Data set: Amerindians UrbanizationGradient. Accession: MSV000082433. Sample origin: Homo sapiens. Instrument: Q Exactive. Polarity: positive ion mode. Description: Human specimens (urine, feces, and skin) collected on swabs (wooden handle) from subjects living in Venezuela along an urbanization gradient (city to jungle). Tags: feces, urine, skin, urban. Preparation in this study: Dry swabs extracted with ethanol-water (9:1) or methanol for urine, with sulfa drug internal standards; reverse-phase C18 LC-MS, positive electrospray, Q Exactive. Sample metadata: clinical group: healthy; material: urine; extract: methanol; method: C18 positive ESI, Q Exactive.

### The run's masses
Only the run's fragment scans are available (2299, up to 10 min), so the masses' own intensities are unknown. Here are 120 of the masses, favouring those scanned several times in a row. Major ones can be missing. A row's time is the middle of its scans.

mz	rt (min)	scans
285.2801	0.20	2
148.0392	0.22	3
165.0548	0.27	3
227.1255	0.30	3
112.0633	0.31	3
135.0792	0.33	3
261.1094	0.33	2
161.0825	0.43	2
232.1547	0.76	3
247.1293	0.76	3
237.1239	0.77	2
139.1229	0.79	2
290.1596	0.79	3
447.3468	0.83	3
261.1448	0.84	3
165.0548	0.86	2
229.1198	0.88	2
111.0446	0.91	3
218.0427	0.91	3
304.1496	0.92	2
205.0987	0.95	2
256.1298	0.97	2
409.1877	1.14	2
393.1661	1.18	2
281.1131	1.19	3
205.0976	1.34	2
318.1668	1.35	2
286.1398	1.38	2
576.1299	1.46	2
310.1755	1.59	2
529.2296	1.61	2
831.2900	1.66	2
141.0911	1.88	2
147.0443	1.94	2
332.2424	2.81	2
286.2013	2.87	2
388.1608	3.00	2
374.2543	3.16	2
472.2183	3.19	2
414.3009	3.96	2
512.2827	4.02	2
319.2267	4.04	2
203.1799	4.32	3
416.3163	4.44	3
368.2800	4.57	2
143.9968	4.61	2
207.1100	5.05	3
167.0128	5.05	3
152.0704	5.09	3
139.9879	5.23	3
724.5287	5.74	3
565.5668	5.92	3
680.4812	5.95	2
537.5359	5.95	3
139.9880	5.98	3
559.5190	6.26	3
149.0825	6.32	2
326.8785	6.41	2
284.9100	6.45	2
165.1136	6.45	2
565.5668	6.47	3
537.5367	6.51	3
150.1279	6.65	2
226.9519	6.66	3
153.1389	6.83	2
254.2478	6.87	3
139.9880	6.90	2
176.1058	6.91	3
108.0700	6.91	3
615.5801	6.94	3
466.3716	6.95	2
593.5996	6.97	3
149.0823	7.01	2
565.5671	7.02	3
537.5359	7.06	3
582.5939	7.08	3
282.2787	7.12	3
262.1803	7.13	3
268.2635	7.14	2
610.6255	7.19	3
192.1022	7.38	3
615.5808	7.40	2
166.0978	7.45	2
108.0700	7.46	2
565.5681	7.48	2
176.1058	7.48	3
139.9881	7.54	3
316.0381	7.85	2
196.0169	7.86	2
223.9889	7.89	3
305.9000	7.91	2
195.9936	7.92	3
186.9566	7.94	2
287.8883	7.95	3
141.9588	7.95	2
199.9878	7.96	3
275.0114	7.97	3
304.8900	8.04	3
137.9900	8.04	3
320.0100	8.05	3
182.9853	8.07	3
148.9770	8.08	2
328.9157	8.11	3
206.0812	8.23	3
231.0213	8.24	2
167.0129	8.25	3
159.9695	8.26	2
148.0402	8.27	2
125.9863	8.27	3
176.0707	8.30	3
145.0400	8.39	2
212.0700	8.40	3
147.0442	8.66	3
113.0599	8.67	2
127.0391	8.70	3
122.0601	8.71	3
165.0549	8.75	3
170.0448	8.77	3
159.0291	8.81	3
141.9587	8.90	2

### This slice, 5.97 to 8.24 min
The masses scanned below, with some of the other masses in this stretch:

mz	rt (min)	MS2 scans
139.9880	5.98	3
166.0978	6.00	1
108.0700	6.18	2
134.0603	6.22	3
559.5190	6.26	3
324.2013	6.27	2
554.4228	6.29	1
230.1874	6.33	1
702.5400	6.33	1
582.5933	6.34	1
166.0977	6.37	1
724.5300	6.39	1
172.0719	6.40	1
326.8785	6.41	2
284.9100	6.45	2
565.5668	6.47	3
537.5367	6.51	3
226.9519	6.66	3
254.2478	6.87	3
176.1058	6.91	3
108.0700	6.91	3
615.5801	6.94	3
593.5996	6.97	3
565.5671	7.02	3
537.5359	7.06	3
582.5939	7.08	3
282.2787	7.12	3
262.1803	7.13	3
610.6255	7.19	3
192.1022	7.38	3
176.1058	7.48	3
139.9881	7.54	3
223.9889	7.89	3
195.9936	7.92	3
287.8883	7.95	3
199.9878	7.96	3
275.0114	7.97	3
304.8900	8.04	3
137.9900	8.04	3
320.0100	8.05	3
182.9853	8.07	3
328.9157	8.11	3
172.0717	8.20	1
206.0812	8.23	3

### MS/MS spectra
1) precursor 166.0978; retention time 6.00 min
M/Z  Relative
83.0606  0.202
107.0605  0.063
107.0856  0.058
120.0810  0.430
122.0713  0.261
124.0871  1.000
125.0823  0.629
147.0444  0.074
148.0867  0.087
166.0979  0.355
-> Likely formula C8H11N3O ([M+H]+, ion C8H12N3O+). Estimated probability 0.84.
Possible structures for C8H11N3O [M+H]+ (probability): 0.09 N-(2,5-dimethylpyrimidin-4-yl)acetamide, CC(=O)Nc1nc(C)ncc1C (in silico); 0.04 CC(=O)Nc1cnc(C)nc1C (in silico); 0.04 CC(=O)Nc1nc(C)cnc1C (in silico); 0.83 something else
Peak formulas, by exact mass: 166.0979 C8H12N3O+ (precursor); 148.0867 C8H10N3+ (loss of H2O); 124.0871 C6H10N3+ (loss of C2H2O); 122.0713 C6H8N3+ (loss of C2H4O); 107.0605 C6H7N2+ (loss of C2H5NO); 83.0606 C4H7N2+ (loss of C4H5NO)

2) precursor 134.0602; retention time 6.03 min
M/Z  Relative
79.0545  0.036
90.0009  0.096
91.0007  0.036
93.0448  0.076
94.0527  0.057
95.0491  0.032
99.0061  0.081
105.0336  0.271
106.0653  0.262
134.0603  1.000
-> Likely formula C8H7NO ([M+H]+, ion C8H8NO+). Estimated probability 0.72.
Possible structures for C8H7NO [M+H]+ (probability): 0.31 2-Oxindole, O=C1Cc2ccccc2N1; 0.10 Isoindolin-1-one, OC1=NCc2ccccc21; 0.09 3-hydroxyindole, Oc1c[nH]c2ccccc12; 0.50 something else
Peak formulas, by exact mass: 134.0603 C8H8NO+ (precursor); 106.0653 C7H8N+ (loss of CO); 105.0336 C7H5O+ (loss of CH3N); 95.0491 C6H7O+ (loss of C2HN); 79.0545 C6H7+ (loss of C2HNO)

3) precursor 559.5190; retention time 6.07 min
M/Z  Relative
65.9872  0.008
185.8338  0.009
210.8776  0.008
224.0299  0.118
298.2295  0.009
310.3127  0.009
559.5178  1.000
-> Ion formula C34H68N2NaO2+; adduct and structure open. Another ion of the same compound would help confirm this.

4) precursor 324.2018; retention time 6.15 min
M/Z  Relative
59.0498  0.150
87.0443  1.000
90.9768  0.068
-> Likely formula C14H26O7 ([M+NH4]+, ion C14H30NO7+). Estimated probability 0.74.
Peak formulas, by exact mass: 87.0443 C4H7O2+; 59.0498 C3H7O+

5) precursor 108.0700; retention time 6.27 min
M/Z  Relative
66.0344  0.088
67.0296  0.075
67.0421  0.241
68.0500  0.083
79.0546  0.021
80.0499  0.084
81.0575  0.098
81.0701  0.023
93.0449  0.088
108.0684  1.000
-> Fragments with one fitting formula: 93.0449 C5H5N2+, 80.0499 C5H6N+, 79.0546 C6H7+, 68.0500 C4H6N+, 67.0296 C3H3N2+, 66.0344 C4H4N+.

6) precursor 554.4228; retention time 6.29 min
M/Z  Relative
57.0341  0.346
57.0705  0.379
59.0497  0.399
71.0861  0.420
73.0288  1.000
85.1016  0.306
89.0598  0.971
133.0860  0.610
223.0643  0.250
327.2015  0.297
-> Fragments with one fitting formula: 89.0598 C4H9O2+, 85.1016 C6H13+, 73.0288 C3H5O2+, 71.0861 C5H11+, 59.0497 C3H7O+, 57.0705 C4H9+, 57.0341 C3H5O+. Commonly read as 89.0598 (polyethylene glycol unit), though other structures fit.

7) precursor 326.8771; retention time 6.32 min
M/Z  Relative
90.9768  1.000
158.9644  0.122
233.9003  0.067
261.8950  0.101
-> Reads as inorganic or metal-containing ion. Estimated probability 0.80.

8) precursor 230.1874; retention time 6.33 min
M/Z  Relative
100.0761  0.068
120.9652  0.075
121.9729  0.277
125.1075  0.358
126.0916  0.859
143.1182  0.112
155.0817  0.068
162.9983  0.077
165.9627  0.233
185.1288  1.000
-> Best ion formula, uncertain: C11H24N3O2+. Estimated probability 0.56.
Possible structures for C11H20N2O2 [M+NH4]+ (probability): 0.20 N-[3-(2-oxopyrrolidin-1-yl)propyl]butanamide, CCCC(=O)NCCCN1CCCC1=O; 0.80 something else
Peak formulas, by exact mass: 185.1288 C9H17N2O2+ (loss of C2H7N); 143.1182 C7H15N2O+ (loss of C4H9NO); 126.0916 C7H12NO+ (loss of C4H12N2O); 125.1075 C7H13N2+ (loss of C4H11NO2); 100.0761 C5H10NO+ (loss of C6H14N2O)

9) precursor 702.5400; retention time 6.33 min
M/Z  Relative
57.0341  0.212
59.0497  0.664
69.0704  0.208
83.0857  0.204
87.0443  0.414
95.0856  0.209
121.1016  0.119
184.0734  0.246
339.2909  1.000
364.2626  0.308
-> Best ion formula, uncertain: C39H77NO7P+. Estimated probability 0.75. Class: Glycerophospholipids.
Peak formulas, by exact mass: 339.2909 C21H39O3+; 184.0734 C5H15NO4P+; 121.1016 C9H13+; 95.0856 C7H11+; 87.0443 C4H7O2+; 83.0857 C6H11+; 69.0704 C5H9+; 59.0497 C3H7O+; 57.0341 C3H5O+

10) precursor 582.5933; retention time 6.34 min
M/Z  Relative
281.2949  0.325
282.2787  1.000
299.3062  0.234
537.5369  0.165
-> [M+NH4]+ of C36H72N2O2; a weak lead is N-[2-(hexadecanoylamino)ethyl]octadecanamide, CCCCCCCCCCCCCCCCCC(=O)NCCNC(=O)CCCCCCCCCCCCCCC or something close to it. Estimated probability 0.64.
Peak formulas, by exact mass: 537.5369 C34H69N2O2+ (loss of C2H7N); 299.3062 C18H39N2O+; 282.2787 C18H36NO+; 281.2949 C18H37N2+

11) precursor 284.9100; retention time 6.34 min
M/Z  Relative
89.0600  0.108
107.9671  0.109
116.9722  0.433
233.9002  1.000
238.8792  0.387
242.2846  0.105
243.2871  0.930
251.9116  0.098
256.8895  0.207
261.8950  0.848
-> Reads as inorganic or metal-containing ion. Estimated probability 0.80.

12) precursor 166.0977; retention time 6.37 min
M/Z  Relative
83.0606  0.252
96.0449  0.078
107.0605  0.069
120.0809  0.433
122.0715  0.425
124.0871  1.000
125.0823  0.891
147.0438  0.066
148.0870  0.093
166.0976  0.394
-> Likely formula C8H11N3O ([M+H]+, ion C8H12N3O+). Estimated probability 0.85.
Possible structures for C8H11N3O [M+H]+ (probability): 0.09 N-(2,5-dimethylpyrimidin-4-yl)acetamide, CC(=O)Nc1nc(C)ncc1C (in silico); 0.04 CC(=O)Nc1cnc(C)nc1C (in silico); 0.04 CC(=O)Nc1nc(C)cnc1C (in silico); 0.83 something else
Peak formulas, by exact mass: 166.0976 C8H12N3O+ (precursor); 148.0870 C8H10N3+ (loss of H2O); 124.0871 C6H10N3+ (loss of C2H2O); 122.0715 C6H8N3+ (loss of C2H4O); 107.0605 C6H7N2+ (loss of C2H5NO); 96.0449 C5H6NO+ (loss of C3H6N2); 83.0606 C4H7N2+ (loss of C4H5NO)

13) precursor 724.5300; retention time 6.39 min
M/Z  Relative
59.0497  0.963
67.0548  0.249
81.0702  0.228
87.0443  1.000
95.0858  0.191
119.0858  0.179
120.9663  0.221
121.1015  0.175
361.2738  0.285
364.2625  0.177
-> Likely formula C41H74NO7P ([M+H]+, ion C41H75NO7P+). Estimated probability 0.96. Class: Glycerophospholipids.
Peak formulas, by exact mass: 361.2738 C23H37O3+; 121.1015 C9H13+; 119.0858 C9H11+; 95.0858 C7H11+; 87.0443 C4H7O2+; 81.0702 C6H9+; 67.0548 C5H7+; 59.0497 C3H7O+

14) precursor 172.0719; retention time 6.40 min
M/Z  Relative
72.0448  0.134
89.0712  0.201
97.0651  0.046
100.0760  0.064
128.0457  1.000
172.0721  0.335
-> [M+H]+ of C6H9N3O3; probably Metronidazole, Cc1ncc([N+](=O)[O-])n1CCO or a near isomer. Estimated probability 0.77. Class: Azoles.
Possible structures for C6H9N3O3 [M+H]+ (probability): 0.38 Metronidazole, Cc1ncc([N+](=O)[O-])n1CCO; 0.62 something else
Peak formulas, by exact mass: 172.0721 C6H10N3O3+ (precursor); 128.0457 C4H6N3O2+ (loss of C2H4O); 100.0760 C5H10NO+ (loss of CN2O2); 89.0712 C3H9N2O+ (loss of C3HNO2); 72.0448 C3H6NO+ (loss of C3H4N2O2)

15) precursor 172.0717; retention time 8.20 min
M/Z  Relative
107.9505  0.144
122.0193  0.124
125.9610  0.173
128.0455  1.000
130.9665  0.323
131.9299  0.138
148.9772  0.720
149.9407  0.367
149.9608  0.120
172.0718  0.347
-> [M+H]+ of C6H9N3O3; probably Metronidazole, Cc1ncc([N+](=O)[O-])n1CCO or a near isomer. Much of the strong signal is not assigned to this ion.

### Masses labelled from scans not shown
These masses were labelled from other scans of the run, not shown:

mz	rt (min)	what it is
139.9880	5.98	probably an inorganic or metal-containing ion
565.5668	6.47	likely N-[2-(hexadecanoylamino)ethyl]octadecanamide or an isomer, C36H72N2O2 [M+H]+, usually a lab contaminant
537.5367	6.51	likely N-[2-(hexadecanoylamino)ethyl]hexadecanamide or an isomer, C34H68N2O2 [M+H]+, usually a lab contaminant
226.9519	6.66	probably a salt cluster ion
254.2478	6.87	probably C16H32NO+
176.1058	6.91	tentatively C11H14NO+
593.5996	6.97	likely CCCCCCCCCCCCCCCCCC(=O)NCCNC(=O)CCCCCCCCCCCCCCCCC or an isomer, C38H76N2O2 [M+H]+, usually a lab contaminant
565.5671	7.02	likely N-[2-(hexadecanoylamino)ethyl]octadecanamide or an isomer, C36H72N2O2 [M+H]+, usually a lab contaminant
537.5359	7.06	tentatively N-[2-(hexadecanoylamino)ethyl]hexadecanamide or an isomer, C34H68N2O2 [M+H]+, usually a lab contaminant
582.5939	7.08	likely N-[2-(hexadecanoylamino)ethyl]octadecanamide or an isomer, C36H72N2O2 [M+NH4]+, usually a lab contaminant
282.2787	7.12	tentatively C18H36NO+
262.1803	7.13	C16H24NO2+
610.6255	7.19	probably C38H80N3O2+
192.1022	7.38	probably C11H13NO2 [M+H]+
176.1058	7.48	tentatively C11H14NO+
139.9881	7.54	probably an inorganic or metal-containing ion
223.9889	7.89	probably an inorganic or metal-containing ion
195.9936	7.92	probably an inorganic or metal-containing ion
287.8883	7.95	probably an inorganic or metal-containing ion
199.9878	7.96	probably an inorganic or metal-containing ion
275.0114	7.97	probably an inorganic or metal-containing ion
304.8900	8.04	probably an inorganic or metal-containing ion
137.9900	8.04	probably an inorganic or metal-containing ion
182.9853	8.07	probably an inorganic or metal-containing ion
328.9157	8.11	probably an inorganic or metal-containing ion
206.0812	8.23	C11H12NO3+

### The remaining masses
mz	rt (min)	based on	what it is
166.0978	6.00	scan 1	probably C8H11N3O [M+H]+
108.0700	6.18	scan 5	no label
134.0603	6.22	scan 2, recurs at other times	probably C8H7NO [M+H]+ (perhaps background, or a peak's tail)
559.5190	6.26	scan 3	probably C34H68N2NaO2+
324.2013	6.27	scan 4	probably C14H26O7 [M+NH4]+
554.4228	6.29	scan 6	no label
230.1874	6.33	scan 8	tentatively C11H24N3O2+
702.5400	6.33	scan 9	tentatively C39H77NO7P+
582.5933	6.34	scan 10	tentatively N-[2-(hexadecanoylamino)ethyl]octadecanamide or an isomer, C36H72N2O2 [M+NH4]+, usually a lab contaminant
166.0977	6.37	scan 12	probably C8H11N3O [M+H]+
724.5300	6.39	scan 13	probably C41H74NO7P [M+H]+
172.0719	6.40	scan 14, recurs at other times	likely Metronidazole or an isomer, C6H9N3O3 [M+H]+ (perhaps background, or a peak's tail)
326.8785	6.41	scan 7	probably an inorganic or metal-containing ion
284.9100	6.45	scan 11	probably an inorganic or metal-containing ion
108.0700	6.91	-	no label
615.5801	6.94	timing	probably [M+Na]+ of the molecule that gives 593.5996 (C38H76N2O2), usually a lab contaminant
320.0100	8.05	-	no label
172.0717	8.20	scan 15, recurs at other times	likely Metronidazole or an isomer, C6H9N3O3 [M+H]+ (the spectrum may be mixed) (perhaps background, or a peak's tail)

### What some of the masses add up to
- At 6.97 min, 2 masses probably come from one molecule, likely CCCCCCCCCCCCCCCCCC(=O)NCCNC(=O)CCCCCCCCCCCCCCCCC or an isomer (C38H76N2O2), usually a lab contaminant: 593.5996 [M+H]+ and 615.5801 [M+Na]+.